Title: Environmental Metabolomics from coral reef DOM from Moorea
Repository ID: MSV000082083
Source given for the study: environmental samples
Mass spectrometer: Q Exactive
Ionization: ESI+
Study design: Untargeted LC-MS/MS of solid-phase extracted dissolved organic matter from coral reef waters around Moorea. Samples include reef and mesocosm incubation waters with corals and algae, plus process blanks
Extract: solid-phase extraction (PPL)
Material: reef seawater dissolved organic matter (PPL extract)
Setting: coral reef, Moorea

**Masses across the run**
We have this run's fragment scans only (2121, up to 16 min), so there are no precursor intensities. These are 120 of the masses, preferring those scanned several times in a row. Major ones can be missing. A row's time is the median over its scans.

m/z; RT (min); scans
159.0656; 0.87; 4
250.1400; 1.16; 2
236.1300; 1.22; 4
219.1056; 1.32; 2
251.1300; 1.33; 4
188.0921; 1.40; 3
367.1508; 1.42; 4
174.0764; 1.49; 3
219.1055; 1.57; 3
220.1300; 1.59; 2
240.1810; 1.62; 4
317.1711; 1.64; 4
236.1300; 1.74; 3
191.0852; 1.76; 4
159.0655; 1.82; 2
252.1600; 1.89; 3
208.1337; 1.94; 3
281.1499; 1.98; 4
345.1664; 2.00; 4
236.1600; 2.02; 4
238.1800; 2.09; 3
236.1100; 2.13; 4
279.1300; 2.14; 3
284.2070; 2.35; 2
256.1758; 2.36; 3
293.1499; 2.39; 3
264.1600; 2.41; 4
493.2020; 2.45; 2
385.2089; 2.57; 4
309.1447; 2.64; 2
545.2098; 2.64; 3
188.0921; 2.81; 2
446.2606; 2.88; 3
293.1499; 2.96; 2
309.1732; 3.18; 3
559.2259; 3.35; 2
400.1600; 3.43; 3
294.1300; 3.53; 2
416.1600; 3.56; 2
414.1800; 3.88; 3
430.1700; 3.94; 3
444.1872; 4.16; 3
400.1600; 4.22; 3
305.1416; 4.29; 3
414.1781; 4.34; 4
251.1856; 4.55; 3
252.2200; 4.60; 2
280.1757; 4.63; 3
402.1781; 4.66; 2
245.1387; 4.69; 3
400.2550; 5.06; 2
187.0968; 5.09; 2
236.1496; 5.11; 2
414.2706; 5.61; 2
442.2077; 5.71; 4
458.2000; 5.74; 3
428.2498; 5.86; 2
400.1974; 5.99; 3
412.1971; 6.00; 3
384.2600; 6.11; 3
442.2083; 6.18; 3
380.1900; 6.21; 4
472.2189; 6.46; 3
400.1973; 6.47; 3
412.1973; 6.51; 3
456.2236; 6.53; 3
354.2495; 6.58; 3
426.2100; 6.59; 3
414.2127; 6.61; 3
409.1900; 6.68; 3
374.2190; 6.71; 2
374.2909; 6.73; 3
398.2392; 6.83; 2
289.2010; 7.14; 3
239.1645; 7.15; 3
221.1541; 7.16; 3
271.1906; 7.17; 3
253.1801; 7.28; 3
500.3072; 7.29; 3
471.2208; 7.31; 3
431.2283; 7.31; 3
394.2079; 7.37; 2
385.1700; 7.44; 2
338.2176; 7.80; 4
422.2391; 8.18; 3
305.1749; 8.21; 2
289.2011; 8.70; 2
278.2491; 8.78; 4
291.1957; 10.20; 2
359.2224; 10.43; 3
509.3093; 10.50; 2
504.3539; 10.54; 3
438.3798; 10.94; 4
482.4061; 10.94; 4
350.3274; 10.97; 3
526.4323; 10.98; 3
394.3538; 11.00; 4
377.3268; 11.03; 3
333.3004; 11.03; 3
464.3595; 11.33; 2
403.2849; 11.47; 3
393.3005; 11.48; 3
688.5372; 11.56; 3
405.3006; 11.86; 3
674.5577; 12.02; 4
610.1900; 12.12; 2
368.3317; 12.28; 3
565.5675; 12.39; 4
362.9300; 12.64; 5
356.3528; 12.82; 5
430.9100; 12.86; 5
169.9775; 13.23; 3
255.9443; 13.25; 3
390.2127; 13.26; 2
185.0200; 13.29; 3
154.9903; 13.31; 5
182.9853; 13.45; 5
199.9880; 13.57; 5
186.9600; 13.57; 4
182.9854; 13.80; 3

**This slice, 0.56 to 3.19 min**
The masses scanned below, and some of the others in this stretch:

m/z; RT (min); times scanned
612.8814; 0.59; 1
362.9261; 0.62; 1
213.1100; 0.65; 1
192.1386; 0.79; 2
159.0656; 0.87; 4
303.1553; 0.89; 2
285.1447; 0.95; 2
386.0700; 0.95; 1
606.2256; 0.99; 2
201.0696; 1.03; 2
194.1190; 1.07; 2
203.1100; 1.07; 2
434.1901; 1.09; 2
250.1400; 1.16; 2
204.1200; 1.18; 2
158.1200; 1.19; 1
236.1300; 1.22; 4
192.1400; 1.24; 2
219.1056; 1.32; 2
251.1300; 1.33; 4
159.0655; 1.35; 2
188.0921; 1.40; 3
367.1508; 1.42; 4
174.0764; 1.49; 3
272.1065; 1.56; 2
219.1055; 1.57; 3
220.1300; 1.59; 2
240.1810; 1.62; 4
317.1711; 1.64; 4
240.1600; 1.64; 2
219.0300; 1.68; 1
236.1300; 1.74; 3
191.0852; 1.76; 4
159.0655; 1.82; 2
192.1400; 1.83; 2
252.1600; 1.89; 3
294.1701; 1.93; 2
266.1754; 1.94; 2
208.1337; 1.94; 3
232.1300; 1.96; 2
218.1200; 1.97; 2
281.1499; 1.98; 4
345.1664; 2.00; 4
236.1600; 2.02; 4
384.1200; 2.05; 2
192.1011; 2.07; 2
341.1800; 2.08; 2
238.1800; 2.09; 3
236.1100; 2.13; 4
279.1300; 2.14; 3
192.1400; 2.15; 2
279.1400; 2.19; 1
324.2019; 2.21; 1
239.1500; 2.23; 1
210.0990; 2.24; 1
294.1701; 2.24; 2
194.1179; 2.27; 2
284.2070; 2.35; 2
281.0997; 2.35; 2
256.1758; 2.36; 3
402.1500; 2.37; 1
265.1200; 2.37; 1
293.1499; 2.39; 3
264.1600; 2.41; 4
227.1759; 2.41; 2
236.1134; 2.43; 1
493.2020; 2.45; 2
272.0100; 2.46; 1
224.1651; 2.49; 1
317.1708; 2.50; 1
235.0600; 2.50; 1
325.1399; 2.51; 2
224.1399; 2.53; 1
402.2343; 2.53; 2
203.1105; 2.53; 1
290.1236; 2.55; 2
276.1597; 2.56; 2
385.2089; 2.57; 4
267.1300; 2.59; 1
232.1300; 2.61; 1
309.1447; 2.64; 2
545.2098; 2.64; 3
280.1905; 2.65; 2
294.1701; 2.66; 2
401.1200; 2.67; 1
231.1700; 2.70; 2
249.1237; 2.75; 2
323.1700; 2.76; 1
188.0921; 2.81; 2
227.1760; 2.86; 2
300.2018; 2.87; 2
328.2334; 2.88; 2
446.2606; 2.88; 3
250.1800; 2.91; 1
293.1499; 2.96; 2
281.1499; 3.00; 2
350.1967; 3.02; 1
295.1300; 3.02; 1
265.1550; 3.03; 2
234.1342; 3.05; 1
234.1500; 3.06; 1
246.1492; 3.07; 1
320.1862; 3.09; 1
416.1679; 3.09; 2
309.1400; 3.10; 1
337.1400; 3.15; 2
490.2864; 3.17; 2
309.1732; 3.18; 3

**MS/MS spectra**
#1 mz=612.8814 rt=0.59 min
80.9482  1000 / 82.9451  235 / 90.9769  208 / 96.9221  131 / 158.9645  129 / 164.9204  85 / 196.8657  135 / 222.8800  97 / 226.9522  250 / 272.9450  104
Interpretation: Reads as inorganic or metal-containing ion. Estimated probability 0.80.

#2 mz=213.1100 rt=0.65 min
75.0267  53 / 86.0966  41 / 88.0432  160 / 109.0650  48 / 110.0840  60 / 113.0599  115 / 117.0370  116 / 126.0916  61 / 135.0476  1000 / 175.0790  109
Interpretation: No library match. No confident formula.

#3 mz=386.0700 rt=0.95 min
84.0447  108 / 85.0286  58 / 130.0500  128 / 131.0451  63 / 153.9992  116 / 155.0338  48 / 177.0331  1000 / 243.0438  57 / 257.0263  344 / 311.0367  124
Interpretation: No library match. No confident formula. Precursor loses C5H7NO3 to 257.0263. By mass alone: 130.0500 C5H8NO3+, 85.0286 C4H5O2+, 84.0447 C4H6NO+.

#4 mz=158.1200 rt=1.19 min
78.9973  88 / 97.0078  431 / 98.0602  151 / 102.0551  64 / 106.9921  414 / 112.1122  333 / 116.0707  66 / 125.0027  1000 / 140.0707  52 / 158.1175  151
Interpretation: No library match. No confident formula.

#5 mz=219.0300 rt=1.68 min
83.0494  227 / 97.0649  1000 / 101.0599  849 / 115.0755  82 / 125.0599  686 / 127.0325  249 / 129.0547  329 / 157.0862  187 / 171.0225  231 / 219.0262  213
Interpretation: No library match. No confident formula.

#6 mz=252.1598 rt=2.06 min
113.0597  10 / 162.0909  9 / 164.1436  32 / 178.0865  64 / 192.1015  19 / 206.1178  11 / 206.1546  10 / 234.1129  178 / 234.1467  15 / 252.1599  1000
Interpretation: Ion formula probably C14H22NO3+.

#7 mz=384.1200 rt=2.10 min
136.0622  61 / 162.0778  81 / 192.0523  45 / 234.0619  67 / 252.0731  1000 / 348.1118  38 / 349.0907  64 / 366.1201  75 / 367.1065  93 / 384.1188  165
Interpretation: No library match. No confident formula. By mass alone: 162.0778 C7H8N5+, 136.0622 C5H6N5+.

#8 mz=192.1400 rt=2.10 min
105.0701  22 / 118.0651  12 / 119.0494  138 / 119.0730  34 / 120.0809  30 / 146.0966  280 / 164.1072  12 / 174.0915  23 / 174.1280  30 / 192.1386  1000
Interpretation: C12H18NO+; most likely C12H17NO as [M+H]+. No structure assigned. Estimated probability 0.89.
Annotated peaks: 105.0701 C8H9+ (loss of C4H9NO); 118.0651 C8H8N+ (loss of C4H10O); 119.0494 C8H7O+ (loss of C4H11N); 119.0730 C8H9N+•; 120.0809 C8H10N+ (loss of C4H8O); 146.0966 C10H12N+ (loss of C2H6O); 164.1072 C10H14NO+ (loss of C2H4); 174.1280 C12H16N+ (loss of H2O); 192.1386 C12H18NO+ (precursor)
Possible structures for C12H17NO [M+H]+ (probability): DEET, CCN(CC)C(=O)c1cccc(C)c1 (23%); not listed (77%)

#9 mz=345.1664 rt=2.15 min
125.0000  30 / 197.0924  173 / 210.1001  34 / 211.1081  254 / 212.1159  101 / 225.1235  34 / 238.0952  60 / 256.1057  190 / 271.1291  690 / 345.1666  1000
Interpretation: C15H25N2O7+; most likely C15H24N2O7 as [M+H]+. No structure assigned. Estimated probability 0.88. Likely class: Carboxylic acids and derivatives.
Annotated peaks: 197.0924 C9H13N2O3+ (loss of C6H12O4); 211.1081 C10H15N2O3+ (loss of C5H10O4); 212.1159 C10H16N2O3+•; 225.1235 C11H17N2O3+ (loss of C4H8O4); 256.1057 C11H16N2O5+•; 271.1291 C12H19N2O5+ (loss of C3H6O2); 345.1666 C15H25N2O7+ (precursor)

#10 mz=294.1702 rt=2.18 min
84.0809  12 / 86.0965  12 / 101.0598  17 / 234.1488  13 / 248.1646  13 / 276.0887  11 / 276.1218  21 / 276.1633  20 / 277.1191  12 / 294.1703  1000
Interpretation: Ion formula probably C16H24NO4+. Estimated probability 0.68.
Annotated peaks: 84.0809 C5H10N+; 86.0965 C5H12N+; 101.0598 C5H9O2+ (loss of C11H15NO2); 234.1488 C14H20NO2+ (loss of C2H4O2); 248.1646 C15H22NO2+ (loss of CH2O2); 294.1703 C16H24NO4+ (precursor)

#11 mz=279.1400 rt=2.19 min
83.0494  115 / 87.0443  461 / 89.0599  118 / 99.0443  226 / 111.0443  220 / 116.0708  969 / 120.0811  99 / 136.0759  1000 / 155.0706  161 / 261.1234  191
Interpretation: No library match. No confident formula. By mass alone: 111.0443 C6H7O2+, 99.0443 C5H7O2+, 89.0599 C4H9O2+, 87.0443 C4H7O2+, 83.0494 C5H7O+.

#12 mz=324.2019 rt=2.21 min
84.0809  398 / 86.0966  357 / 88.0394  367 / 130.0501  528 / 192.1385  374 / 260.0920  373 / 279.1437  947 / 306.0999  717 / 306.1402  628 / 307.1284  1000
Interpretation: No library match. No confident formula. Precursor loses C2H7N to 279.1437. By mass alone: 88.0394 C3H6NO2+, 86.0966 C5H12N+, 84.0809 C5H10N+.

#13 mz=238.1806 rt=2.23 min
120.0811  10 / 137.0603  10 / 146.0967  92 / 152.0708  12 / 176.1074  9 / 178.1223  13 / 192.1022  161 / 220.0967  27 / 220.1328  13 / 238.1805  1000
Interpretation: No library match. No confident formula. By mass alone: 152.0708 C8H10NO2+, 137.0603 C8H9O2+, 120.0811 C8H10N+.

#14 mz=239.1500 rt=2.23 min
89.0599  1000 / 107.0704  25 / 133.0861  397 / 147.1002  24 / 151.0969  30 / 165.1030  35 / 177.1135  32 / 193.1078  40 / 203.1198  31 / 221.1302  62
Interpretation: [M+H]+ of C10H22O6, probably pentaethylene glycol, OCCOCCOCCOCCOCCO. Estimated probability 0.88. Likely class: Organooxygen compounds.
Annotated peaks: 89.0599 C4H9O2+ (piece *CCOCCO); 133.0861 C6H13O3+ (piece *CCOCCOCCO); 193.1078 C8H17O5+ (loss of C2H6O)
Possible structures for C10H22O6 [M+H]+ (probability): pentaethylene glycol, OCCOCCOCCOCCOCCO (88%); not listed (12%)

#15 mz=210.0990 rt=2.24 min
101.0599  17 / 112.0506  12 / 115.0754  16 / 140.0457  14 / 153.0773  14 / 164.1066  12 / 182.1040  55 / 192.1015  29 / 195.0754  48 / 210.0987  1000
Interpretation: C8H12N5O2+; most likely C8H11N5O2 as [M+H]+. No structure assigned. Estimated probability 0.71.
Annotated peaks: 101.0599 C5H9O2+ (loss of C3H3N5); 112.0506 C4H6N3O+ (loss of C4H6N2O); 140.0457 C5H6N3O2+ (loss of C3H6N2); 153.0773 C6H9N4O+ (loss of C2H3NO); 182.1040 C7H12N5O+ (loss of CO); 195.0754 C7H9N5O2+•; 210.0987 C8H12N5O2+ (precursor)
Possible structures for C8H11N5O2 [M+H]+ (probability): 8-hydroxy-6-imino-1,3,9-trimethylpurin-2-one, Cn1c(=N)c2nc(O)n(C)c2n(C)c1=O (13%); not listed (87%)

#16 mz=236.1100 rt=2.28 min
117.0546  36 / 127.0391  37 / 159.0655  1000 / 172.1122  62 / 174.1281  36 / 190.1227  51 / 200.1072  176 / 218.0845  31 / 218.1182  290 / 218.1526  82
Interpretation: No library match. No confident formula. By mass alone: 172.1122 C12H14N+.

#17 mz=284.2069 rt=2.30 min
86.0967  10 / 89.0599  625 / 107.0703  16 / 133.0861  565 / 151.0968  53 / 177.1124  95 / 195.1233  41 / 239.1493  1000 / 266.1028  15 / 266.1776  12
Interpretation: [M+NH4]+ of C12H26O6; best candidate, uncertain: 3,6,9,12,15-Pentaoxaheptadecan-1-ol, CCOCCOCCOCCOCCOCCO. Estimated probability 0.55. Likely class: Organooxygen compounds.
Annotated peaks: 89.0599 C4H9O2+; 133.0861 C6H13O3+; 151.0968 C6H15O4+ (loss of C6H15NO2); 195.1233 C8H19O5+ (loss of C4H11NO); 239.1493 C10H23O6+ (loss of C2H7N)
Possible structures for C12H26O6 [M+NH4]+ (probability): 3,6,9,12,15-Pentaoxaheptadecan-1-ol, CCOCCOCCOCCOCCOCCO (55%); not listed (45%)

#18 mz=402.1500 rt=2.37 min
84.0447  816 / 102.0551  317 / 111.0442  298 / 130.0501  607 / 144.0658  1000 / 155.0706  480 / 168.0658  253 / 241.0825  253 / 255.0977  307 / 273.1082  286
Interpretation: Ion formula probably C16H24N3O9+. A better scan would help confirm this. Estimated probability 0.67.
Annotated peaks: 84.0447 C4H6NO+; 102.0551 C4H8NO2+; 111.0442 C6H7O2+; 130.0501 C5H8NO3+; 144.0658 C6H10NO3+; 155.0706 C8H11O3+; 168.0658 C8H10NO3+; 241.0825 C10H13N2O5+ (loss of C6H11NO4); 255.0977 C11H15N2O5+ (loss of C5H9NO4); 273.1082 C11H17N2O6+ (loss of C5H7NO3)

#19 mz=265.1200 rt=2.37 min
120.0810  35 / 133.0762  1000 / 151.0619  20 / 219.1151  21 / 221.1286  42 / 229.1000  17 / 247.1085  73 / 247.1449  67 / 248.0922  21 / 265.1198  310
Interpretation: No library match. Tentative formulas, best first: C14H13N6+, score 0.12. By mass alone: 133.0762 C8H9N2+.

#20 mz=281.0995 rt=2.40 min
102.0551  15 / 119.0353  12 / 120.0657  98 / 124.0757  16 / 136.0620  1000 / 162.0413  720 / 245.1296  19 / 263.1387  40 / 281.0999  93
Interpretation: [M+H]+ of C10H12N6O4; best candidate, uncertain: 3-hydroxy-2-(7H-purin-6-ylcarbamoylamino)butanoic acid, CC(O)C(NC(=O)Nc1ncnc2nc[nH]c12)C(=O)O. Estimated probability 0.66.
Annotated peaks: 120.0657 C4H10NO3+ (loss of C6H3N5O); 136.0620 C5H6N5+ (loss of C5H7NO4); 162.0413 C6H4N5O+ (loss of C4H9NO3); 281.0999 C10H13N6O4+ (precursor)
Possible structures for C10H12N6O4 [M+H]+ (probability): 3-hydroxy-2-(7H-purin-6-ylcarbamoylamino)butanoic acid, CC(O)C(NC(=O)Nc1ncnc2nc[nH]c12)C(=O)O (66%); not listed (34%)

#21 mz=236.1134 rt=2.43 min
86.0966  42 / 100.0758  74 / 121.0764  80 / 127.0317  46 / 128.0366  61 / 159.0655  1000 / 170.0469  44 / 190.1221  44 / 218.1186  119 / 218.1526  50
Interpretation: [M+NH4]+ of C9H14O6, probably triacetin, CC(=O)OCC(COC(C)=O)OC(C)=O. Estimated probability 0.78.
Annotated peaks: 159.0655 C7H11O4+ (loss of C2H7NO2)
Possible structures for C9H14O6 [M+NH4]+ (probability): triacetin, CC(=O)OCC(COC(C)=O)OC(C)=O (78%); 1,1-diacetyloxypropan-2-yl acetate, CC(=O)OC(C)C(OC(C)=O)OC(C)=O (4%); not listed (18%)

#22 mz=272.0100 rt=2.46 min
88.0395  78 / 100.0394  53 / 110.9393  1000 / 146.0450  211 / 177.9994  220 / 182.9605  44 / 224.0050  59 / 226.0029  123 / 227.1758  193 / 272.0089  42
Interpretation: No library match. No confident formula.

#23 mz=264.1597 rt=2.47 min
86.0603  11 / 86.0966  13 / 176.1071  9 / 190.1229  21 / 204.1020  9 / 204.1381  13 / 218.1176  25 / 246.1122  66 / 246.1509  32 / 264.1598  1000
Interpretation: Ion formula C15H22NO3+; adduct and structure open. Estimated probability 0.95.
Annotated peaks: 86.0603 C4H8NO+ (loss of C11H14O2); 86.0966 C5H12N+ (loss of C10H10O3); 176.1071 C11H14NO+ (loss of C4H8O2); 190.1229 C12H16NO+ (loss of C3H6O2); 204.1020 C12H14NO2+ (loss of C3H8O); 204.1381 C13H18NO+ (loss of C2H4O2); 218.1176 C13H16NO2+ (loss of C2H6O); 264.1598 C15H22NO3+ (precursor)

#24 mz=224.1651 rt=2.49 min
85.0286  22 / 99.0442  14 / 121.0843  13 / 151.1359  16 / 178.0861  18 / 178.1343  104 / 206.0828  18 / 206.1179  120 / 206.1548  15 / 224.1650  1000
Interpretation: Ion formula probably C13H22NO2+. A better scan would help confirm this.

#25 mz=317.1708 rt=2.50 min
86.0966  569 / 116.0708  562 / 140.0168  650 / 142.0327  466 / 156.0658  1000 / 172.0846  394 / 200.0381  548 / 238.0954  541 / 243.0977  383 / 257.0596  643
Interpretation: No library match. No confident formula. By mass alone: 156.0658 C7H10NO3+, 116.0708 C5H10NO2+, 86.0966 C5H12N+.

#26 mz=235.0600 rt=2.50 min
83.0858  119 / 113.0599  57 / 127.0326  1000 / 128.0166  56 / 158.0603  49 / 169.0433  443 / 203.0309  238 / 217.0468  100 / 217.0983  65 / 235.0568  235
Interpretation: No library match. No confident formula. By mass alone: 113.0599 C6H9O2+.

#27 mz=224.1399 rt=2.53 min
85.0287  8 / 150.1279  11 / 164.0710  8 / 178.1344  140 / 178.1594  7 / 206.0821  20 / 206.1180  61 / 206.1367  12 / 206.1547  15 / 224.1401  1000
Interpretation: Ion formula probably C11H18N3O2+. Another ion of the same compound would help confirm this. Estimated probability 0.70.
Annotated peaks: 85.0287 C4H5O2+ (loss of C7H13N3); 150.1279 C10H16N+ (loss of CH2N2O2); 164.0710 C9H10NO2+ (loss of C2H8N2); 178.1344 C10H16N3+ (loss of CH2O2); 224.1401 C11H18N3O2+ (precursor)

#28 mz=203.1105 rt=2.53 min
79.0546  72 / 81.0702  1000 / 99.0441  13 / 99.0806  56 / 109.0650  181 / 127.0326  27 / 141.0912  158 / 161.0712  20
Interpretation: Ion formula probably C10H19O2S+. This spectrum alone may not be enough to confirm it. Estimated probability 0.63.
Annotated peaks: 79.0546 C6H7+; 81.0702 C6H9+ (loss of C4H10O2S); 99.0806 C6H11O+ (loss of C4H8OS); 109.0650 C7H9O+; 141.0912 C8H13O2+ (loss of C2H6S)

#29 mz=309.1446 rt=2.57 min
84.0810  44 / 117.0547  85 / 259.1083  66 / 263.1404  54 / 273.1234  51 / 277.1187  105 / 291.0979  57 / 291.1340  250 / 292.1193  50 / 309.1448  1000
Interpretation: Ion formula probably C15H21N2O5+. A better scan would help confirm this. Estimated probability 0.85.
Annotated peaks: 84.0810 C5H10N+; 117.0547 C5H9O3+ (loss of C10H12N2O2); 259.1083 C14H15N2O3+; 263.1404 C14H19N2O3+ (loss of CH2O2); 273.1234 C15H17N2O3+ (loss of 2 H2O); 277.1187 C14H17N2O4+ (loss of CH4O); 291.1340 C15H19N2O4+ (loss of H2O); 292.1193 C15H18NO5+ (loss of NH3); 309.1448 C15H21N2O5+ (precursor)

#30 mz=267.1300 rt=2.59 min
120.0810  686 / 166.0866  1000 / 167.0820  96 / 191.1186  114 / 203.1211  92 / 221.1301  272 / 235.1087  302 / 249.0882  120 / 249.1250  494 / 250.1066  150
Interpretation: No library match. No confident formula.

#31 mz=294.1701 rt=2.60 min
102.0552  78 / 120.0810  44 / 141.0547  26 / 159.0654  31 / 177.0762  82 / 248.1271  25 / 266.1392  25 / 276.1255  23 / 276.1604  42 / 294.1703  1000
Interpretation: Ion formula C16H24NO4+; adduct and structure open. A better scan would help confirm this. Estimated probability 0.96.
Annotated peaks: 102.0552 C4H8NO2+ (loss of C12H16O2); 120.0810 C8H10N+ (loss of C8H14O4); 141.0547 C7H9O3+ (loss of C9H15NO); 159.0654 C7H11O4+ (loss of C9H13N); 266.1392 C14H20NO4+ (loss of C2H4); 276.1604 C16H22NO3+ (loss of H2O); 294.1703 C16H24NO4+ (precursor)

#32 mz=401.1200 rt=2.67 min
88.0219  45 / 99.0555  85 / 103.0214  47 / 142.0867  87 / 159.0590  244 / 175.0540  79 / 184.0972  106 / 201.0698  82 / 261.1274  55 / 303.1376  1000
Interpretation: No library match. Tentative formulas, best first: C17H25N2O5S2+, score 0.24. By mass alone: 142.0867 C7H12NO2+, 99.0555 C4H7N2O+.

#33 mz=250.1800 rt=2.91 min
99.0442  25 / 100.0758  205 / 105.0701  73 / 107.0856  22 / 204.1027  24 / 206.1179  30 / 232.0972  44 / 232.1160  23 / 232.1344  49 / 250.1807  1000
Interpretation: C15H24NO2+; most likely C15H23NO2 as [M+H]+. No structure assigned. A better scan would help confirm this. Estimated probability 0.78.
Annotated peaks: 99.0442 C5H7O2+ (loss of C10H17N); 100.0758 C5H10NO+ (loss of C10H14O); 105.0701 C8H9+ (loss of C7H15NO2); 107.0856 C8H11+ (loss of C7H13NO2); 206.1179 C12H16NO2+ (loss of C3H8); 250.1807 C15H24NO2+ (precursor)

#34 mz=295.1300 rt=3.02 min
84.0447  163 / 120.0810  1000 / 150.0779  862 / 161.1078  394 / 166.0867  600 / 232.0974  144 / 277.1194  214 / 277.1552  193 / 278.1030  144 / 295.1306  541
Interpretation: [M+H]+ of C14H18N2O5, probably Glutamylphenylalanine, NC(CCC(=O)NC(Cc1ccccc1)C(=O)O)C(=O)O. Estimated probability 0.76. Likely class: Carboxylic acids and derivatives.
Annotated peaks: 84.0447 C4H6NO+; 120.0810 C8H10N+ phenylalanine immonium; 161.1078 C10H13N2+ (loss of C4H6O5); 166.0867 C9H12NO2+ (piece *NC(Cc1ccccc1)C(=O)O); 232.0974 C13H14NO3+ (loss of CH5NO2); 277.1194 C14H17N2O4+ (loss of H2O); 278.1030 C14H16NO5+ (loss of NH3); 295.1306 C14H19N2O5+ (precursor)
Possible structures for C14H18N2O5 [M+H]+ (probability): Glutamylphenylalanine, NC(CCC(=O)NC(Cc1ccccc1)C(=O)O)C(=O)O (76%); not listed (24%)

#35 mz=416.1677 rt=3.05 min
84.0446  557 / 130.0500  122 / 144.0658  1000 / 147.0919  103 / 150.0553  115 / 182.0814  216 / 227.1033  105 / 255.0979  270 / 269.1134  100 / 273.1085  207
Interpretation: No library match. Tentative formulas, best first: C17H26N3O9+, score 0.70. Top candidate: [M+H]+ of C17H25N3O9. Assuming C17H26N3O9+: assigned ions: 273.1085 C11H17N2O6+, 269.1134 C12H17N2O5+, 255.0979 C11H15N2O5+, 227.1033 C10H15N2O4+, 182.0814 C9H12NO3+, 150.0553 C8H8NO2+, 147.0919 C9H11N2+, 144.0658 C6H10NO3+, 130.0500 C5H8NO3+, 84.0446 C4H6NO+.

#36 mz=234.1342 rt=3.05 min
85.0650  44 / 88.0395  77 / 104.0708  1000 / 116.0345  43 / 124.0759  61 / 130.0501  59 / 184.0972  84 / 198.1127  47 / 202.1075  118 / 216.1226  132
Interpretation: [M+H]+ of C10H19NO5; best candidate, uncertain: Methyl pantothenate, COC(=O)CCNC(=O)C(O)C(C)(C)CO. Estimated probability 0.64.
Annotated peaks: 85.0650 C5H9O+ (loss of C5H11NO4); 88.0395 C3H6NO2+ (loss of C7H14O3); 104.0708 C4H10NO2+ (loss of C6H10O3); 116.0345 C4H6NO3+ (loss of C6H14O2); 124.0759 C7H10NO+; 130.0501 C5H8NO3+ (loss of C5H12O2); 184.0972 C9H14NO3+; 198.1127 C10H16NO3+ (loss of 2 H2O); 202.1075 C9H16NO4+ (loss of CH4O); 216.1226 C10H18NO4+ (loss of H2O)
Possible structures for C10H19NO5 [M+H]+ (probability): Methyl pantothenate, COC(=O)CCNC(=O)C(O)C(C)(C)CO (64%); not listed (36%)

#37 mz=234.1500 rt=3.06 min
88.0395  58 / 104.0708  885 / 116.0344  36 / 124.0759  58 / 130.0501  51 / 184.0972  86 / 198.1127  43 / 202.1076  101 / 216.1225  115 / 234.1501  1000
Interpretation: Ion formula probably C14H20NO2+. Estimated probability 0.88.
Annotated peaks: 88.0395 C3H6NO2+ (loss of C11H14); 104.0708 C4H10NO2+ (loss of C10H10); 124.0759 C7H10NO+ (loss of C7H10O); 234.1501 C14H20NO2+ (precursor)

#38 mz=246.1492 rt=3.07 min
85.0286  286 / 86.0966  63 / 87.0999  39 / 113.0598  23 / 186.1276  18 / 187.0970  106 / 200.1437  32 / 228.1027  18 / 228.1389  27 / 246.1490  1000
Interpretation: C15H20NO2+; most likely C15H19NO2 as [M+H]+. No structure assigned. Estimated probability 0.73.
Annotated peaks: 85.0286 C4H5O2+ (loss of C11H15N); 86.0966 C5H12N+ (loss of C10H8O2); 113.0598 C6H9O2+ (loss of C9H11N); 186.1276 C13H16N+ (loss of C2H4O2); 200.1437 C14H18N+ (loss of CH2O2); 228.1389 C15H18NO+ (loss of H2O); 246.1490 C15H20NO2+ (precursor)

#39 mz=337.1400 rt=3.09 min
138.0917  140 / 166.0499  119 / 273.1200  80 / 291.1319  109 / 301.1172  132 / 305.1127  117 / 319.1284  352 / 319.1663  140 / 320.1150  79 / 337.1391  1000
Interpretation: Ion formula probably C16H21N2O6+. Estimated probability 0.65.
Annotated peaks: 138.0917 C8H12NO+ (loss of C8H9NO5); 166.0499 C8H8NO3+ (loss of C8H13NO3); 305.1127 C15H17N2O5+ (loss of CH4O); 319.1284 C16H19N2O5+ (loss of H2O); 337.1391 C16H21N2O6+ (precursor)

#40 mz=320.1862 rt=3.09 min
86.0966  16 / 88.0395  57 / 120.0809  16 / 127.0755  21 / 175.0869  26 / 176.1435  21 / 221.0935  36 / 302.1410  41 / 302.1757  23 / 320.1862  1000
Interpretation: C18H26NO4+; most likely C18H25NO4 as [M+H]+. No structure assigned. A better scan would help confirm this. Estimated probability 0.77.
Annotated peaks: 86.0966 C5H12N+; 88.0395 C3H6NO2+; 120.0809 C8H10N+; 127.0755 C7H11O2+ (loss of C11H15NO2); 176.1435 C12H18N+ (loss of C6H8O4); 302.1757 C18H24NO3+ (loss of H2O); 320.1862 C18H26NO4+ (precursor)

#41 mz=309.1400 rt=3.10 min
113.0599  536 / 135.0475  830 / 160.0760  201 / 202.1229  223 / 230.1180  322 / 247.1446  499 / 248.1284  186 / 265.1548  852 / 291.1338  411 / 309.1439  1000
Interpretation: Reads as calcium adduct ion (CaC10H27N3O3S+). Estimated probability 0.53.

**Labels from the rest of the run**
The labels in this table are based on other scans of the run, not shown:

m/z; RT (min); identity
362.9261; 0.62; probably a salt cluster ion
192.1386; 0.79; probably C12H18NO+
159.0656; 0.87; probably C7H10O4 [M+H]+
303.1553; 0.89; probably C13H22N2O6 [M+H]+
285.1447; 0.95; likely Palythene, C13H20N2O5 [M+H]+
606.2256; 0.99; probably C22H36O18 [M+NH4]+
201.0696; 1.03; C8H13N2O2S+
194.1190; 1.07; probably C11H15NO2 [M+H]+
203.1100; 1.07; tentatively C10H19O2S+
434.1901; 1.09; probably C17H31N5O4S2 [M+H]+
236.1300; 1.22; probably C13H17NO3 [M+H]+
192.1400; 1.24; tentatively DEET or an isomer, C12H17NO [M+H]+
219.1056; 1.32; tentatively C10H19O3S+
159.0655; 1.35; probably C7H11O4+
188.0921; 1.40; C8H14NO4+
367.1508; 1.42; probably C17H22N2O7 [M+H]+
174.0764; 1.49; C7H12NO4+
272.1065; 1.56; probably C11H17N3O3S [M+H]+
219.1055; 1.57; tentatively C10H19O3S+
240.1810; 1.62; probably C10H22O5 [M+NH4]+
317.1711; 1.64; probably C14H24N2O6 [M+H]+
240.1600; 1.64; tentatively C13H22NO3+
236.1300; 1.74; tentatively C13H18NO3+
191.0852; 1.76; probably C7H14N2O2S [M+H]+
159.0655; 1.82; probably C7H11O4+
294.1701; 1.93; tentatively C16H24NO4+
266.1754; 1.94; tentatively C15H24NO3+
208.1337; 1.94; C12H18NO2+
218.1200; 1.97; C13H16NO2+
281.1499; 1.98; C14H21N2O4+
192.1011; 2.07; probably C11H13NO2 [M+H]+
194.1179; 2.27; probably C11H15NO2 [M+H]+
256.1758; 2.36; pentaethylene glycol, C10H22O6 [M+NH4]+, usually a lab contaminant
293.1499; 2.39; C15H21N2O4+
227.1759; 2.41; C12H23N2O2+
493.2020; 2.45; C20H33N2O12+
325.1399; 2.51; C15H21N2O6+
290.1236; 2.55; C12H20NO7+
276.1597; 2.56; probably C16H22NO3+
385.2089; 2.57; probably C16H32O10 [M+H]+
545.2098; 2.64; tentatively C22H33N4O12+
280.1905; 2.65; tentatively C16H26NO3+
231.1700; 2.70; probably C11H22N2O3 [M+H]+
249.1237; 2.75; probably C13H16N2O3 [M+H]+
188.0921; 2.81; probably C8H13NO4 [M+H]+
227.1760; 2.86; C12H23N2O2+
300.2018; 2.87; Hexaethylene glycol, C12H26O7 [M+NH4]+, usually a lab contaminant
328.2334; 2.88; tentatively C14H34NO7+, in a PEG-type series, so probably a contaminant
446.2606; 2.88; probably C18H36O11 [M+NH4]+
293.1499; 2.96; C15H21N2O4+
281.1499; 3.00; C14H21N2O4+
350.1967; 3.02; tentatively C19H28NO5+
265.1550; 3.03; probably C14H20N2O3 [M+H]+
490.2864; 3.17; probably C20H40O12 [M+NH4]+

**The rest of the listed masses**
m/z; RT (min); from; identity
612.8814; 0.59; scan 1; probably an inorganic or metal-containing ion
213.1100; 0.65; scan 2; unknown
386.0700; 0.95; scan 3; unknown
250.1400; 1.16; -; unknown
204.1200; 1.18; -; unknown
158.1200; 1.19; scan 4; unknown
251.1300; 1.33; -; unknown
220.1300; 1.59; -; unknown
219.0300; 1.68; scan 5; unknown
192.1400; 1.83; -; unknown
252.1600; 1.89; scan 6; tentatively C14H22NO3+
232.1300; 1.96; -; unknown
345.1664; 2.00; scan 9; probably C15H24N2O7 [M+H]+
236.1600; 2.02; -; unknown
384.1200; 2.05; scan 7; unknown
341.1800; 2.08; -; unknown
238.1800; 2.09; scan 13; unknown
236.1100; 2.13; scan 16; unknown
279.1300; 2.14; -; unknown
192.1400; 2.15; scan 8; probably C12H17NO [M+H]+
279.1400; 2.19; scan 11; unknown
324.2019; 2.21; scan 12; unknown
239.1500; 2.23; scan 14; likely pentaethylene glycol, C10H22O6 [M+H]+, usually a lab contaminant
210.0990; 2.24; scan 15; probably C8H11N5O2 [M+H]+
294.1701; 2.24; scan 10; tentatively C16H24NO4+
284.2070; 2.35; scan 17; tentatively 3,6,9,12,15-Pentaoxaheptadecan-1-ol, C12H26O6 [M+NH4]+, usually a lab contaminant
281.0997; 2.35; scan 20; tentatively 3-hydroxy-2-(7H-purin-6-ylcarbamoylamino)butanoic acid, C10H12N6O4 [M+H]+
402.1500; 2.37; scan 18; tentatively C16H24N3O9+
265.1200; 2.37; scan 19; unknown
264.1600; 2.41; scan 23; C15H22NO3+
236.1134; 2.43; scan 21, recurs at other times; likely triacetin, C9H14O6 [M+NH4]+ (perhaps background, or a peak's tail)
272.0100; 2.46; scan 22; unknown
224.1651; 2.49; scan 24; tentatively C13H22NO2+
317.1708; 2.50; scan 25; unknown
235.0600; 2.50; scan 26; unknown
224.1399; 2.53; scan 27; tentatively C11H18N3O2+
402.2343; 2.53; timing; probably [M+NH4]+ of the molecule that gives 385.2089 (C16H32O10)
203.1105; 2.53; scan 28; tentatively C10H19O2S+
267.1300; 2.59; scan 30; unknown
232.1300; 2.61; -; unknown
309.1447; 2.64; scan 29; tentatively C15H21N2O5+
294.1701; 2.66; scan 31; probably C16H24NO4+
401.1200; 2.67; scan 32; unknown
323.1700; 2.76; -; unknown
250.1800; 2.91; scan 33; probably C15H23NO2 [M+H]+
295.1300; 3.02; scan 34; likely Glutamylphenylalanine, C14H18N2O5 [M+H]+
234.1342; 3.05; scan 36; tentatively Methyl pantothenate, C10H19NO5 [M+H]+
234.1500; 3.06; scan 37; tentatively C14H20NO2+
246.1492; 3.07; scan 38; probably C15H19NO2 [M+H]+
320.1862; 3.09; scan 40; probably C18H25NO4 [M+H]+
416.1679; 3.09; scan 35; unknown
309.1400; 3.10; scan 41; probably a calcium adduct ion
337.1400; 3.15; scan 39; tentatively C16H21N2O6+
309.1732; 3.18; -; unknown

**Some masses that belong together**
- At 2.57 min, 2 masses probably come from one molecule, C16H32O10: 385.2089 [M+H]+ and 402.2343 [M+NH4]+.